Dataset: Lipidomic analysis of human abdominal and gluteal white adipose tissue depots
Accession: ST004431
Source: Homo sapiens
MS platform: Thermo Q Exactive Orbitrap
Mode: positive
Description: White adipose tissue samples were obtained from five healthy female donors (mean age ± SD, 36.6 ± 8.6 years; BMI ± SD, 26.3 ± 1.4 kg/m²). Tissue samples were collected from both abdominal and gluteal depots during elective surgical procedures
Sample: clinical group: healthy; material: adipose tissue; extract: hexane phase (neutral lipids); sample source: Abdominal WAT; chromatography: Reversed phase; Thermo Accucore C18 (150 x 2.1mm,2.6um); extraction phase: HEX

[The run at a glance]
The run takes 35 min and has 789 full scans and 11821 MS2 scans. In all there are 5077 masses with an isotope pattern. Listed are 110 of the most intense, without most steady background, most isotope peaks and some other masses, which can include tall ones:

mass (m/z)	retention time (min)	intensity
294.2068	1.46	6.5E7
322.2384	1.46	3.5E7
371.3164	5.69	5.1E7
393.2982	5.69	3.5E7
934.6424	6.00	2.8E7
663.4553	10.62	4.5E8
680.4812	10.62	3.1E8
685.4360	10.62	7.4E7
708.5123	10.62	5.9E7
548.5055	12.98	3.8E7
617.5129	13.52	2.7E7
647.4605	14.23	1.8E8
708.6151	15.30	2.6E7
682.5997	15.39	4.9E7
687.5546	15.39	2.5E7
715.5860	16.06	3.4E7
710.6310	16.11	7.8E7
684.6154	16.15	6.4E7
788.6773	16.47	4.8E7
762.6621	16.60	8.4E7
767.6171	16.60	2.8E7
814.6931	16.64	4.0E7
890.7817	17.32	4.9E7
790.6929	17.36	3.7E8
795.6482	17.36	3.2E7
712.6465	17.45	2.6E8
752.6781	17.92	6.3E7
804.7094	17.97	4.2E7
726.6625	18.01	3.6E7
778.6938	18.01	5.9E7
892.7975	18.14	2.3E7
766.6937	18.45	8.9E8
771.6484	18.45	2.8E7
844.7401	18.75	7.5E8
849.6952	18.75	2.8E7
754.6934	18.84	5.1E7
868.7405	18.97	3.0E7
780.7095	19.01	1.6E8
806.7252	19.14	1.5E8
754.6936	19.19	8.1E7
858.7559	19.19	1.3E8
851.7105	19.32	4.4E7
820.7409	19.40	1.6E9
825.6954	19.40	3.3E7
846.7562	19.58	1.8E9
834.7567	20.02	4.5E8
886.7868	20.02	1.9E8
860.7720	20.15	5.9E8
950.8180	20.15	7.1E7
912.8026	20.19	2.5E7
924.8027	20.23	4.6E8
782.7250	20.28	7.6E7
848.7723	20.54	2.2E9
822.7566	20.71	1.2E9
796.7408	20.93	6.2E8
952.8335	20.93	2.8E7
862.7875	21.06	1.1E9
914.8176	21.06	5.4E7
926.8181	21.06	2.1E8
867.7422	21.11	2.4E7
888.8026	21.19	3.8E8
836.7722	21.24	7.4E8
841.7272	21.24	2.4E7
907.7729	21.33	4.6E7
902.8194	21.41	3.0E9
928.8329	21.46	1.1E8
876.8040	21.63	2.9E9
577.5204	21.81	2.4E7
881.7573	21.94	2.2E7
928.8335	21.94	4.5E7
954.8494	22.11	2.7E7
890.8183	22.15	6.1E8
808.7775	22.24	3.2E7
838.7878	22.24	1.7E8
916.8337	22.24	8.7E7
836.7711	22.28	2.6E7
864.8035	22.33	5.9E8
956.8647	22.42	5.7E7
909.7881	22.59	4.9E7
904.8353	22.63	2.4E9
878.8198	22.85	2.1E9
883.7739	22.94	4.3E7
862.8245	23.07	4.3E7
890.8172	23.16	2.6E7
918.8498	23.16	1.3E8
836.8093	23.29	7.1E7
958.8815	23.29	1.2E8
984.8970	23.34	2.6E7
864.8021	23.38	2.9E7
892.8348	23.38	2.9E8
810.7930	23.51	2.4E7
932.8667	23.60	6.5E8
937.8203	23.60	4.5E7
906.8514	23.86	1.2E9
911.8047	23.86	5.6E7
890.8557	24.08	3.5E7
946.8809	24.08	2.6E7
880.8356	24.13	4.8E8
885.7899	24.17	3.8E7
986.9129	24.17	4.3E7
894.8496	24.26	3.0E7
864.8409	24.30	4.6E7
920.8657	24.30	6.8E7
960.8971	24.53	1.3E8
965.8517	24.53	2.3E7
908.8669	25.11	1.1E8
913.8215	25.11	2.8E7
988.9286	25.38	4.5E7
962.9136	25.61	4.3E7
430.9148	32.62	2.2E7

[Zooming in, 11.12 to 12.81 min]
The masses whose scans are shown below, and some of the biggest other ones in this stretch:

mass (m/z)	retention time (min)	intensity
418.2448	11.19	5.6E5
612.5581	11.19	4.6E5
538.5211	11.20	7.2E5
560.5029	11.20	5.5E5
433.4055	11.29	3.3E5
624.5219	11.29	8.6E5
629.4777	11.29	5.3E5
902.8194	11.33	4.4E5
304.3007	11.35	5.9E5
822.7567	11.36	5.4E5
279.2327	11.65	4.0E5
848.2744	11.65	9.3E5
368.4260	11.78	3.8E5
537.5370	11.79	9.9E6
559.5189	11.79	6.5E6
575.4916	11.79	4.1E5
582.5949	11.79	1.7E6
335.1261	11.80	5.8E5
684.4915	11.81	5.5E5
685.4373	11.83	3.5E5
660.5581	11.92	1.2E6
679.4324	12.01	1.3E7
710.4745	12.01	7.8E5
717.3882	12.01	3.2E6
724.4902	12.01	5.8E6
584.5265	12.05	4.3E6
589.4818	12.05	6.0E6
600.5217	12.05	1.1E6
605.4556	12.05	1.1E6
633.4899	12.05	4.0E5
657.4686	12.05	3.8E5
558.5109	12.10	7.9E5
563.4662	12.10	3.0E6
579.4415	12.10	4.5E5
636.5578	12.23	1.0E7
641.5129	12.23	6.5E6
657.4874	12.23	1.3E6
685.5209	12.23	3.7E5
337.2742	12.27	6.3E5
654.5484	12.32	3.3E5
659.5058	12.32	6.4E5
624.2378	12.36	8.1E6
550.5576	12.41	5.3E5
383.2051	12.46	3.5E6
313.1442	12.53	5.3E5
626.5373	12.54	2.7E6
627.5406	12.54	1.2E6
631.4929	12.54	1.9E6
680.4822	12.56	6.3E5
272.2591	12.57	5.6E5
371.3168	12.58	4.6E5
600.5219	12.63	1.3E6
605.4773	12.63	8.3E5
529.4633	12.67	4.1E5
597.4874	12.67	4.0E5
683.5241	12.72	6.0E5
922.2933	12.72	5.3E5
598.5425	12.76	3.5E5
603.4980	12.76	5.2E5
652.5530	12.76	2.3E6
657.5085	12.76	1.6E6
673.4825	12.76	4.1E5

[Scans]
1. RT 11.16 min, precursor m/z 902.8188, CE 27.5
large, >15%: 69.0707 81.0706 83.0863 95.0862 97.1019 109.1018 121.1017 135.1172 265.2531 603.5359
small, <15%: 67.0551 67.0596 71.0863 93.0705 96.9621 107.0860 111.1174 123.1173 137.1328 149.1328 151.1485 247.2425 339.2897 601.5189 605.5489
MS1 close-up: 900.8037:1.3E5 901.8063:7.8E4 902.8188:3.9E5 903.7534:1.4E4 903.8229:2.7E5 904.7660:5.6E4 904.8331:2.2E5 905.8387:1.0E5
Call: Level 3: TG 54:3 | C57H104O6 | [M+NH4]+.
Fragment ions:
- 67.0551 C5H7+
- 69.0707 C5H9+
- 81.0706 C6H9+
- 83.0863 C6H11+
- 95.0862 C7H11+
- 97.1019 C7H13+
- 107.0860 C8H11+
- 109.1018 C8H13+
- 111.1174 C8H15+
- 247.2425 C18H31+
- 265.2531 C18H33O+
- 603.5359 C39H71O4+

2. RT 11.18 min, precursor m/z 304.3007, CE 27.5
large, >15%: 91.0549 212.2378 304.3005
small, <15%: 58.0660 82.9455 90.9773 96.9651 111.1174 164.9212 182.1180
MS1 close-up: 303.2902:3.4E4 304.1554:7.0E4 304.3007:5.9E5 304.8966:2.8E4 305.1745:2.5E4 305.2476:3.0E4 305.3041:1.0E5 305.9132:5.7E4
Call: Benzododecinium, CCCCCCCCCCCC[N+](C)(C)Cc1ccccc1 or a close isomer (C21H38N, [M]+).
Fragment ions:
- 58.0660 C3H8N+
- 91.0549 C7H7+
- 111.1174 C8H15+ loss of C13H23N
- 212.2378 C14H30N+ loss of C7H8
- 304.3005 C21H38N+ precursor

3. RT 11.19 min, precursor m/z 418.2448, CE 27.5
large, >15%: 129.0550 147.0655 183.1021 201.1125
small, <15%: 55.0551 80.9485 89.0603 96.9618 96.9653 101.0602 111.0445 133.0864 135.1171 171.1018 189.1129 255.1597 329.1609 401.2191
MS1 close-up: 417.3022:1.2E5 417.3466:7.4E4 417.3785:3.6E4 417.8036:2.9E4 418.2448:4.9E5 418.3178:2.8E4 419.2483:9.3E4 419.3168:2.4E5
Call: Composition C20H36NO8+; not identified further.
Fragment ions:
- 55.0551 C4H7+
- 89.0603 C4H9O2+
- 101.0602 C5H9O2+
- 111.0445 C6H7O2+
- 129.0550 C6H9O3+
- 133.0864 C6H13O3+
- 147.0655 C6H11O4+
- 171.1018 C9H15O3+
- 183.1021 C10H15O3+
- 201.1125 C10H17O4+
- 255.1597 C14H23O4+ loss of C6H13NO4
- 329.1609 C16H25O7+ loss of C4H11NO
- 401.2191 C20H33O8+ loss of NH3

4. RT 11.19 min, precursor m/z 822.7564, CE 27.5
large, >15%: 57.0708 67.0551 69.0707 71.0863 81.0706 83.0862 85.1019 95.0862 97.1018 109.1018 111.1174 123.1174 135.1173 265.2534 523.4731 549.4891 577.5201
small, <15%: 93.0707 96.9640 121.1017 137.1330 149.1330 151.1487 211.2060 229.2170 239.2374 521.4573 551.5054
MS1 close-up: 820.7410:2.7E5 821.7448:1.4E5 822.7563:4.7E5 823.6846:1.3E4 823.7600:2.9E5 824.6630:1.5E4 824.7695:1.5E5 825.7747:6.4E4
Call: Lipid: TG 48:1 (C51H96O6, [M+NH4]+).
Fragment ions:
- 57.0708 C4H9+
- 67.0551 C5H7+
- 69.0707 C5H9+
- 71.0863 C5H11+
- 81.0706 C6H9+
- 83.0862 C6H11+
- 85.1019 C6H13+
- 93.0707 C7H9+
- 95.0862 C7H11+
- 97.1018 C7H13+
- 109.1018 C8H13+
- 111.1174 C8H15+
- 151.1487 C11H19+
- 211.2060 C14H27O+
- 229.2170 C14H29O2+
- 239.2374 C16H31O+
- 265.2534 C18H33O+
- 523.4731 C33H63O4+
- 549.4891 C35H65O4+
- 551.5054 C35H67O4+

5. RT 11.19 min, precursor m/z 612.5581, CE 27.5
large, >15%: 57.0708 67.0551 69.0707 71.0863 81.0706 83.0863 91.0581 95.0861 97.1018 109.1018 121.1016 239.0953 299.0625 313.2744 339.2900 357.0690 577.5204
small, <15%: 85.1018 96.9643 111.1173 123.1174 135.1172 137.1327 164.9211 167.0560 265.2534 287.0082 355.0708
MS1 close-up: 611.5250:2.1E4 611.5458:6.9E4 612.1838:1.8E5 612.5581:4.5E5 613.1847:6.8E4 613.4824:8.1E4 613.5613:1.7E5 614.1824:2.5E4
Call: The fragments point to diacylglycerol: DG 16:0_18:1, C37H70O5, [M+NH4]+.
Fragment ions:
- 57.0708 C4H9+
- 67.0551 C5H7+
- 69.0707 C5H9+
- 71.0863 C5H11+
- 81.0706 C6H9+
- 83.0863 C6H11+
- 85.1018 C6H13+
- 95.0861 C7H11+
- 97.1018 C7H13+
- 109.1018 C8H13+
- 111.1173 C8H15+
- 265.2534 C18H33O+
- 313.2744 C19H37O3+
- 339.2900 C21H39O3+
- 577.5204 C37H69O4+ loss of H2O + NH3

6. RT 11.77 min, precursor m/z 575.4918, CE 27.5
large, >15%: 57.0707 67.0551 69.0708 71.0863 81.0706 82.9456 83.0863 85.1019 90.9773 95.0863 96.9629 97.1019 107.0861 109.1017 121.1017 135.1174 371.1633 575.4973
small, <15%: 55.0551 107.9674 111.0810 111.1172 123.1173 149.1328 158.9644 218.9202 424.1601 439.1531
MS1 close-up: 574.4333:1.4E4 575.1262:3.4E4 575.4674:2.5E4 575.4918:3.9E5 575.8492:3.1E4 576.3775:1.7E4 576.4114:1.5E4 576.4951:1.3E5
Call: C34H68KN2O2+; most likely C34H68N2O2 as [M+K]+. No structure assigned. Another ion of the same compound would help confirm this.
Fragment ions:
- 55.0551 C4H7+
- 57.0707 C4H9+
- 67.0551 C5H7+
- 69.0708 C5H9+
- 71.0863 C5H11+
- 81.0706 C6H9+
- 83.0863 C6H11+
- 85.1019 C6H13+
- 95.0863 C7H11+
- 97.1019 C7H13+
- 107.0861 C8H11+
- 109.1017 C8H13+
- 111.0810 C7H11O+
- 111.1172 C8H15+
- 575.4973 C34H68KN2O2+ precursor

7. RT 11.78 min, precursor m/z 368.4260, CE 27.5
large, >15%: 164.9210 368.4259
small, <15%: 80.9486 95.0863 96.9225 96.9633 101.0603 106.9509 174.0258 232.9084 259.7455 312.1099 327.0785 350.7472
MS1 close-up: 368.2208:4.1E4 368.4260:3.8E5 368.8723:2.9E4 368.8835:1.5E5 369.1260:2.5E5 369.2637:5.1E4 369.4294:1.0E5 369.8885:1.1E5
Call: Ion formula probably C25H54N+.

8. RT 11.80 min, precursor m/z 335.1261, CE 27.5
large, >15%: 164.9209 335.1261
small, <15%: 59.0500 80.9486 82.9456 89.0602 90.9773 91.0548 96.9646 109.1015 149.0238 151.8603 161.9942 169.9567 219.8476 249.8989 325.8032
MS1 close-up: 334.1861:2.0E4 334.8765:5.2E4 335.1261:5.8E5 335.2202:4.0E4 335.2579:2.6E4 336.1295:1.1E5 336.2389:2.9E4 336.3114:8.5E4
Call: Composition C19H20NaO4+; not identified further. Another ion of the same compound would help confirm this.

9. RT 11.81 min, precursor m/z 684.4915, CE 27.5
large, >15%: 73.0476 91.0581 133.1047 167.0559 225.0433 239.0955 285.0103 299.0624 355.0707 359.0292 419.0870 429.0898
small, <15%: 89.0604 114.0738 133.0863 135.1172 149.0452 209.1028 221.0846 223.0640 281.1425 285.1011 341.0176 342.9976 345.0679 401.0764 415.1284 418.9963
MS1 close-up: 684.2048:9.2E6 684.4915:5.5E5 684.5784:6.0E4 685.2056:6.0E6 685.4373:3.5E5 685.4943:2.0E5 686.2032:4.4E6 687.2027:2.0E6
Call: Ion formula probably C34H70NO12+. A better scan would help confirm this. The spectrum may be mixed.

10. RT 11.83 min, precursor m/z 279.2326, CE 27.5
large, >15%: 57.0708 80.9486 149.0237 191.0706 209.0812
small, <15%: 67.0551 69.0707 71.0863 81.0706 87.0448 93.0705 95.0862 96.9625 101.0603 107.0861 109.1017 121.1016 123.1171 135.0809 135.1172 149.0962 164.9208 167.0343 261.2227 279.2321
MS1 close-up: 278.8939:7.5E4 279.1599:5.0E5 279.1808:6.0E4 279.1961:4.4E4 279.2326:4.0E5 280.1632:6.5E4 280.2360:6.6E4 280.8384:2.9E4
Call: Composition C18H31O2+; not identified further. Another ion of the same compound would help confirm this. Much of the strong signal is not assigned to this ion. The spectrum may be mixed.

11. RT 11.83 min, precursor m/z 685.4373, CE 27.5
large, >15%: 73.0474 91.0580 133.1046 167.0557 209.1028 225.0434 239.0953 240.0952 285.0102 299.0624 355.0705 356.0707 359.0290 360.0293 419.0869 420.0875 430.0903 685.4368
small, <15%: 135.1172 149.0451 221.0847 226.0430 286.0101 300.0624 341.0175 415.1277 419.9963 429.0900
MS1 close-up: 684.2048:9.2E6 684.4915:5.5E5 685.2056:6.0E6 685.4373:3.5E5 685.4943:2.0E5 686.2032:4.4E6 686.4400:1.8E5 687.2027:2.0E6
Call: Composition C42H63NaO4P+; not identified further. Another ion of the same compound would help confirm this. The spectrum may be mixed.

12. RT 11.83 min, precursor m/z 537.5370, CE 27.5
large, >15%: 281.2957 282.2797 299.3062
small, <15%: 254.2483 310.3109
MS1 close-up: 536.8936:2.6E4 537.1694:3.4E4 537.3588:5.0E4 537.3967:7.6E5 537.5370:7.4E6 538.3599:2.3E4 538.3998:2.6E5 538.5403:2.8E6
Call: Appears at about the same time as scan 6, and the two masses fit one molecule, C34H68N2O2, as [M+K]+ there and [M+H]+ here. So this ion is probably C34H69N2O2+.

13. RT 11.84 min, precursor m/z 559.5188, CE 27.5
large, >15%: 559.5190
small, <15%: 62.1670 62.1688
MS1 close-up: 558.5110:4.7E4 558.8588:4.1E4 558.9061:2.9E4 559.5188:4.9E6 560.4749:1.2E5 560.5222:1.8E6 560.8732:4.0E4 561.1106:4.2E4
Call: Appears at about the same time as scan 6, and the two masses fit one molecule, C34H68N2O2, as [M+K]+ there and [M+Na]+ here. That would make the ion C34H68N2NaO2+.

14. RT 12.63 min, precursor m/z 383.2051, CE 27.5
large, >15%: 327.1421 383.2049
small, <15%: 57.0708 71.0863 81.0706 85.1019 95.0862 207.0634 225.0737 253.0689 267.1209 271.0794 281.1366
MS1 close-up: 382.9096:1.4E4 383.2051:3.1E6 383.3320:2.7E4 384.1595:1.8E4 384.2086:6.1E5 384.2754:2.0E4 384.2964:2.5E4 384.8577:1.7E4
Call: Likely Tributyl citrate, CCCCOC(=O)CC(O)(CC(=O)OCCCC)C(=O)OCCCC (C18H32O7, [M+Na]+).
Fragment ions:
- 57.0708 C4H9+ (piece *CCCC)
- 71.0863 C5H11+
- 95.0862 C7H11+
- 207.0634 C9H12NaO4+ loss of C9H20O3
- 267.1209 C12H20NaO5+ loss of C6H12O2
- 271.0794 C10H16NaO7+ loss of C8H16
- 281.1366 C13H22NaO5+ loss of C5H10O2
- 327.1421 C14H24NaO7+ loss of C4H8
- 383.2049 C18H32NaO7+ precursor
Structure candidates for C18H32O7 [M+Na]+, most likely first:
- Tributyl citrate, CCCCOC(=O)CC(O)(CC(=O)OCCCC)C(=O)OCCCC 0.89
- tris(2-methylpropyl) 2-hydroxypropane-1,2,3-tricarboxylate, CC(C)COC(=O)CC(O)(CC(=O)OCC(C)C)C(=O)OCC(C)C 0.06
- not listed 0.05

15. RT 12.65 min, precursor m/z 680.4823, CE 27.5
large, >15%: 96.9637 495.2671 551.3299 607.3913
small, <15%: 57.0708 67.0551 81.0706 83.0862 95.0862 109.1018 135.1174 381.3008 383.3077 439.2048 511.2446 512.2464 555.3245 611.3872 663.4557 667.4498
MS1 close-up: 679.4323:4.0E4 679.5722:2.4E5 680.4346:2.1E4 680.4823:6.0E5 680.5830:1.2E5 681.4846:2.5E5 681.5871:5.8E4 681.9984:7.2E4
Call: Tentatively Tris(2,4-di-tert-butylphenyl)phosphate, CC(C)(C)c1ccc(OP(=O)(Oc2ccc(C(C)(C)C)cc2C(C)(C)C)Oc2ccc(C(C)(C)C)cc2C(C)(C)C)c(C(C)(C)C)c1 or a related isomer (C42H63O4P, [M+NH4]+).
Fragment ions:
- 57.0708 C4H9+
- 67.0551 C5H7+
- 95.0862 C7H11+
- 109.1018 C8H13+
- 439.2048 C26H32O4P+
- 495.2671 C30H40O4P+ loss of C12H27N
- 551.3299 C34H48O4P+ loss of C8H19N
- 663.4557 C42H64O4P+ loss of NH3
Structure candidates for C42H63O4P [M+NH4]+, most likely first:
- Tris(2,4-di-tert-butylphenyl)phosphate, CC(C)(C)c1ccc(OP(=O)(Oc2ccc(C(C)(C)C)cc2C(C)(C)C)Oc2ccc(C(C)(C)C)cc2C(C)(C)C)c(C(C)(C)C)c1 0.31
- not listed 0.69

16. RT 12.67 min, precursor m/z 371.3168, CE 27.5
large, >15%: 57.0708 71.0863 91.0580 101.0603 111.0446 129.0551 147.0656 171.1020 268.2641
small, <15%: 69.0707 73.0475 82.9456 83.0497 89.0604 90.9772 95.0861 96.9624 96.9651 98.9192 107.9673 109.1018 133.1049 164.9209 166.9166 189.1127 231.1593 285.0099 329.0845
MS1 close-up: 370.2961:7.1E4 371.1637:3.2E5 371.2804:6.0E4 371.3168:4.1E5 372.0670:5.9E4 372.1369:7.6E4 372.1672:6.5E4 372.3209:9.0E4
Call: Tentatively Di(2-ethylhexyl) adipate, CCCCC(CC)COC(=O)CCCCC(=O)OCC(CC)CCCC (C22H42O4, [M+H]+). Class: Fatty Acyls. The spectrum may be mixed.
Fragment ions:
- 57.0708 C4H9+
- 69.0707 C5H9+
- 71.0863 C5H11+
- 83.0497 C5H7O+
- 95.0861 C7H11+
- 101.0603 C5H9O2+
- 109.1018 C8H13+
- 111.0446 C6H7O2+
- 129.0551 C6H9O3+
- 147.0656 C6H11O4+
- 171.1020 C9H15O3+
- 189.1127 C9H17O4+ loss of C13H26
- 231.1593 C12H23O4+ loss of C10H20
Structure candidates for C22H42O4 [M+H]+, most likely first:
- Di(2-ethylhexyl) adipate, CCCCC(CC)COC(=O)CCCCC(=O)OCC(CC)CCCC 0.67
- Dioctyl adipate, CCCCCCCCOC(=O)CCCCC(=O)OCCCCCCCC 0.08
- not listed 0.25

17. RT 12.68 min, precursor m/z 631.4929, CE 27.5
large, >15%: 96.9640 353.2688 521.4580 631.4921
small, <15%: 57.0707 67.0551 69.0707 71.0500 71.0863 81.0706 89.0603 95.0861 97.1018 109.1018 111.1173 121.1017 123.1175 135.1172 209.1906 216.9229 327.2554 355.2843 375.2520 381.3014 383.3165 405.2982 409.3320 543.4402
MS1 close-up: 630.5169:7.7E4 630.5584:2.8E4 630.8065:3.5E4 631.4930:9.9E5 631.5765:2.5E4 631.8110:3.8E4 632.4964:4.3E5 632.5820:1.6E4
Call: C37H68NaO6+; most likely C37H68O6 as [M+Na]+. No structure assigned.
Fragment ions:
- 57.0707 C4H9+
- 67.0551 C5H7+
- 69.0707 C5H9+
- 71.0500 C4H7O+
- 71.0863 C5H11+
- 81.0706 C6H9+
- 95.0861 C7H11+
- 97.1018 C7H13+
- 109.1018 C8H13+
- 111.1173 C8H15+
- 209.1906 C14H25O+
- 327.2554 C19H35O4+
- 353.2688 C19H38NaO4+
- 355.2843 C19H40NaO4+
- 375.2520 C21H36NaO4+
- 381.3014 C23H41O4+
- 543.4402 C33H60NaO4+ loss of C4H8O2
- 631.4921 C37H68NaO6+ precursor

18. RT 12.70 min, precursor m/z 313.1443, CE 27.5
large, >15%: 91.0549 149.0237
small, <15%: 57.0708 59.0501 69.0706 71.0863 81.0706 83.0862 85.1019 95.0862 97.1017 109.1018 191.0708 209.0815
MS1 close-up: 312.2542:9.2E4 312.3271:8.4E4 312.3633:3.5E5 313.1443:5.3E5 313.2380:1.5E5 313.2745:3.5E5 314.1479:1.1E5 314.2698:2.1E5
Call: [M+H]+ of C19H20O4; probably Benzyl butyl phthalate, CCCCOC(=O)c1ccccc1C(=O)OCc1ccccc1 or a near isomer. Class: Benzene and substituted derivatives. The spectrum may be mixed.
Fragment ions:
- 57.0708 C4H9+
- 71.0863 C5H11+
- 81.0706 C6H9+
- 83.0862 C6H11+
- 85.1019 C6H13+
- 91.0549 C7H7+
- 95.0862 C7H11+
- 109.1018 C8H13+
- 149.0237 C8H5O3+ loss of C11H16O
- 191.0708 C11H11O3+ loss of C8H10O
- 209.0815 C11H13O4+ loss of C8H8

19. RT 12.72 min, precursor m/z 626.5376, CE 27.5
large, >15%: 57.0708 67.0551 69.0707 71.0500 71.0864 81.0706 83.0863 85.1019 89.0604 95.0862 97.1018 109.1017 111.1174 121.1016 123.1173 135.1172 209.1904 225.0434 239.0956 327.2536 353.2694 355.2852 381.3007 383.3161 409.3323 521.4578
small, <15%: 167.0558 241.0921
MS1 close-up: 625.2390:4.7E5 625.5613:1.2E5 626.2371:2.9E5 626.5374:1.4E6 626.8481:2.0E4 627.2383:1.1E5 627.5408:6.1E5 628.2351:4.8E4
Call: Appears at about the same time as scan 17, and the two masses fit one molecule, C37H68O6, as [M+Na]+ there and [M+NH4]+ here. That would make the ion C37H72NO6+.
Fragment ions:
- 57.0708 C4H9+
- 67.0551 C5H7+
- 69.0707 C5H9+
- 71.0500 C4H7O+
- 71.0864 C5H11+
- 81.0706 C6H9+
- 83.0863 C6H11+
- 85.1019 C6H13+
- 95.0862 C7H11+
- 97.1018 C7H13+
- 109.1017 C8H13+
- 111.1174 C8H15+
- 167.0558 C5H11O6+
- 209.1904 C14H25O+
- 327.2536 C19H35O4+
- 353.2694 C21H37O4+
- 355.2852 C21H39O4+
- 381.3007 C23H41O4+
- 409.3323 C25H45O4+
- 521.4578 C33H61O4+ loss of C4H11NO2

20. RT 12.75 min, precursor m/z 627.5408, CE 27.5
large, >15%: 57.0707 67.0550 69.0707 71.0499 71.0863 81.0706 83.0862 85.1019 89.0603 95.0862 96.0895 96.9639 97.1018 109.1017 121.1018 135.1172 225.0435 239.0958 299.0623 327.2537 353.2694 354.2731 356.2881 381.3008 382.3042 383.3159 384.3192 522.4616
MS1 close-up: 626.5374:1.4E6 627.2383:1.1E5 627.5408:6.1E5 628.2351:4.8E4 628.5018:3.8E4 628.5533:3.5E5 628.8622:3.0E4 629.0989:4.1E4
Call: Ion formula probably C37H72NO6+.

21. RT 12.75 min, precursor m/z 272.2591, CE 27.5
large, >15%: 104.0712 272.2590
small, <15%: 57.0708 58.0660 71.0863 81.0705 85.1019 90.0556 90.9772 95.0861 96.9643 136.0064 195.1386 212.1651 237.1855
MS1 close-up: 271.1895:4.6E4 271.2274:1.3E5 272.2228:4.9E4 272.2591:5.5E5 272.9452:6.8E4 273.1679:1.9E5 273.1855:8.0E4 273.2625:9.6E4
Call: Tentatively 2-(Dodecyldimethylammonio)acetate, CCCCCCCCCCCC[N+](C)(C)CC(=O)[O-] or a related isomer (C16H33NO2, [M+H]+).
Fragment ions:
- 57.0708 C4H9+
- 58.0660 C3H8N+
- 71.0863 C5H11+
- 81.0705 C6H9+
- 85.1019 C6H13+ loss of C10H21NO2
- 90.0556 C3H8NO2+ loss of C13H26
- 95.0861 C7H11+
- 104.0712 C4H10NO2+ loss of C12H24
- 272.2590 C16H34NO2+ precursor

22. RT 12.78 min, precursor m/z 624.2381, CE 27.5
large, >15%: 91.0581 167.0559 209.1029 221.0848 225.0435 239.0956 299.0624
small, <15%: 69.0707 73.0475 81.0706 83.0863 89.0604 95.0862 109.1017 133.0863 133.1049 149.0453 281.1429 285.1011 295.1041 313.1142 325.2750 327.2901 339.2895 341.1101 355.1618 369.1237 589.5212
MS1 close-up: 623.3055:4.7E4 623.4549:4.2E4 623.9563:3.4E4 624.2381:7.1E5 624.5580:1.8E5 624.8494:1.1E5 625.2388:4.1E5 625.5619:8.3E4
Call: Likely siloxane background ion.

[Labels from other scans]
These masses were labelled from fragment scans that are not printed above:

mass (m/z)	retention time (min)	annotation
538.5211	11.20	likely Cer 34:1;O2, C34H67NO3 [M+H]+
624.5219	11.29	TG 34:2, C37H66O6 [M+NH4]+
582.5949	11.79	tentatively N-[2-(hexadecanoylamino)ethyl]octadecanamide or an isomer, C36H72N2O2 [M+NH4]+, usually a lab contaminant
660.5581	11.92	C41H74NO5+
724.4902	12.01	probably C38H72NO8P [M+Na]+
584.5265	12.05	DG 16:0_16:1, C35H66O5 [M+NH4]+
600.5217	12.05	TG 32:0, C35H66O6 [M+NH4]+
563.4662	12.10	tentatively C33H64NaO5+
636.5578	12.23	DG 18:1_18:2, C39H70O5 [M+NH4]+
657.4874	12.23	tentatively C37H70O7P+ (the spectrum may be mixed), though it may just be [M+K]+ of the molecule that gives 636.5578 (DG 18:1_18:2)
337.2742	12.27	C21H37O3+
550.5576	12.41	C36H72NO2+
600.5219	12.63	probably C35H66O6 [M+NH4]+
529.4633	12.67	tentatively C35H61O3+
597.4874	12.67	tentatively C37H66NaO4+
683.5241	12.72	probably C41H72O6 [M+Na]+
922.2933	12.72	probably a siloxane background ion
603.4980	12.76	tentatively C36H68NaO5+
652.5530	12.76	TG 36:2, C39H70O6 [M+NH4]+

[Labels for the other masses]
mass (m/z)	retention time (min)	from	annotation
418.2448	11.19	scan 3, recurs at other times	C20H36NO8+ (perhaps background, or a peak's tail)
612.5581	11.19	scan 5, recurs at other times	DG 16:0_18:1, C37H70O5 [M+NH4]+ (perhaps background, or a peak's tail)
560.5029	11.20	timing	probably [M+Na]+ of the molecule that gives 538.5211 (likely Cer 34:1;O2)
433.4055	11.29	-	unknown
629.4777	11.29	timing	probably [M+Na]+ of the molecule that gives 624.5219 (TG 34:2)
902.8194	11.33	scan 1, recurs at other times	TG 54:3, C57H104O6 [M+NH4]+ (perhaps background, or a peak's tail)
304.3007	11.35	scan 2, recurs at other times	Benzododecinium or an isomer, C21H38N [M]+, usually a lab contaminant (perhaps background, or a peak's tail)
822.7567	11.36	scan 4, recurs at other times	TG 48:1, C51H96O6 [M+NH4]+ (perhaps background, or a peak's tail)
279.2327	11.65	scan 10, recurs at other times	probably C18H31O2+ (the spectrum may be mixed) (perhaps background, or a peak's tail)
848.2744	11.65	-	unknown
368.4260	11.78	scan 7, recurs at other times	tentatively C25H54N+ (perhaps background, or a peak's tail)
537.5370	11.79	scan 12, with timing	probably [M+H]+ of the molecule that gives 575.4916 (C34H68N2O2)
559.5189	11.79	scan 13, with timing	probably [M+Na]+ of the molecule that gives 575.4916 (C34H68N2O2)
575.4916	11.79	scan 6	probably C34H68N2O2 [M+K]+
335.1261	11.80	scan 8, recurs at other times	probably C19H20NaO4+ (perhaps background, or a peak's tail)
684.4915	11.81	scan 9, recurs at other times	tentatively C34H70NO12+ (the spectrum may be mixed) (perhaps background, or a peak's tail)
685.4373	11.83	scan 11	probably C42H63NaO4P+ (the spectrum may be mixed)
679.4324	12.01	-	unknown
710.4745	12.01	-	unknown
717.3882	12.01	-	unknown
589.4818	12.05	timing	probably [M+Na]+ of the molecule that gives 584.5265 (DG 16:0_16:1)
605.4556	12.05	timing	probably [M+K]+ of the molecule that gives 584.5265 (DG 16:0_16:1)
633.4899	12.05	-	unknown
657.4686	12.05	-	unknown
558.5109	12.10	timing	probably [M+NH4]+ of the molecule that gives 563.4662 (tentatively C33H64O5)
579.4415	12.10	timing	probably [M+K]+ of the molecule that gives 563.4662 (tentatively C33H64O5)
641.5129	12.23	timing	probably [M+Na]+ of the molecule that gives 636.5578 (DG 18:1_18:2)
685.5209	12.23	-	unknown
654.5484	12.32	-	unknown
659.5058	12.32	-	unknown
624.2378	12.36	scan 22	probably a siloxane background ion
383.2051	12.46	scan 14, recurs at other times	likely Tributyl citrate, C18H32O7 [M+Na]+, usually a lab contaminant (perhaps background, or a peak's tail)
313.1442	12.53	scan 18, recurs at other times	likely Benzyl butyl phthalate or an isomer, C19H20O4 [M+H]+ (the spectrum may be mixed), usually a lab contaminant (perhaps background, or a peak's tail)
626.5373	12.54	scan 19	probably C37H68O6 [M+NH4]+
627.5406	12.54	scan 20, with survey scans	probably an isotope peak of 626.5373
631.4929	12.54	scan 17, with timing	probably [M+Na]+ of the molecule that gives 626.5373 (C37H68O6)
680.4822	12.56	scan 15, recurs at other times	tentatively Tris(2,4-di-tert-butylphenyl)phosphate or an isomer, C42H63O4P [M+NH4]+, usually a lab contaminant (perhaps background, or a peak's tail)
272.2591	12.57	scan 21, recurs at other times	tentatively 2-(Dodecyldimethylammonio)acetate or an isomer, C16H33NO2 [M+H]+, usually a lab contaminant (perhaps background, or a peak's tail)
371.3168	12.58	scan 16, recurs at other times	tentatively Di(2-ethylhexyl) adipate, C22H42O4 [M+H]+ (the spectrum may be mixed), usually a lab contaminant (perhaps background, or a peak's tail)
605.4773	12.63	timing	probably [M+Na]+ of the molecule that gives 600.5219 (C35H66O6)
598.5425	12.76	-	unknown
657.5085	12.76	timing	probably [M+Na]+ of the molecule that gives 652.5530 (TG 36:2)
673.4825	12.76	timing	probably [M+K]+ of the molecule that gives 652.5530 (TG 36:2)

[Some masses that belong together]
- At 11.20 min, 2 masses probably come from one molecule, likely Cer 34:1;O2 (C34H67NO3): 538.5211 [M+H]+ and 560.5029 [M+Na]+.
- At 11.29 min, 2 masses probably come from one molecule, TG 34:2 (C37H66O6): 624.5219 [M+NH4]+ and 629.4777 [M+Na]+.
- At 11.79 min, 3 masses probably come from one molecule, C34H68N2O2: 575.4916 [M+K]+, 537.5370 [M+H]+ and 559.5189 [M+Na]+.
- At 12.05 min, 3 masses probably come from one molecule, DG 16:0_16:1 (C35H66O5): 584.5265 [M+NH4]+, 589.4818 [M+Na]+ and 605.4556 [M+K]+.
- At 12.10 min, 3 masses probably come from one molecule, C33H64O5: 563.4662 [M+Na]+, 558.5109 [M+NH4]+ and 579.4415 [M+K]+.
- At 12.23 min, 2 masses probably come from one molecule, DG 18:1_18:2 (C39H70O5): 636.5578 [M+NH4]+ and 641.5129 [M+Na]+.
- At 12.54 min, 2 masses probably come from one molecule, C37H68O6: 626.5373 [M+NH4]+ and 631.4929 [M+Na]+.
- At 12.63 min, 2 masses probably come from one molecule, C35H66O6: 600.5219 [M+NH4]+ and 605.4773 [M+Na]+.
- At 12.76 min, 3 masses probably come from one molecule, TG 36:2 (C39H70O6): 652.5530 [M+NH4]+, 657.5085 [M+Na]+ and 673.4825 [M+K]+.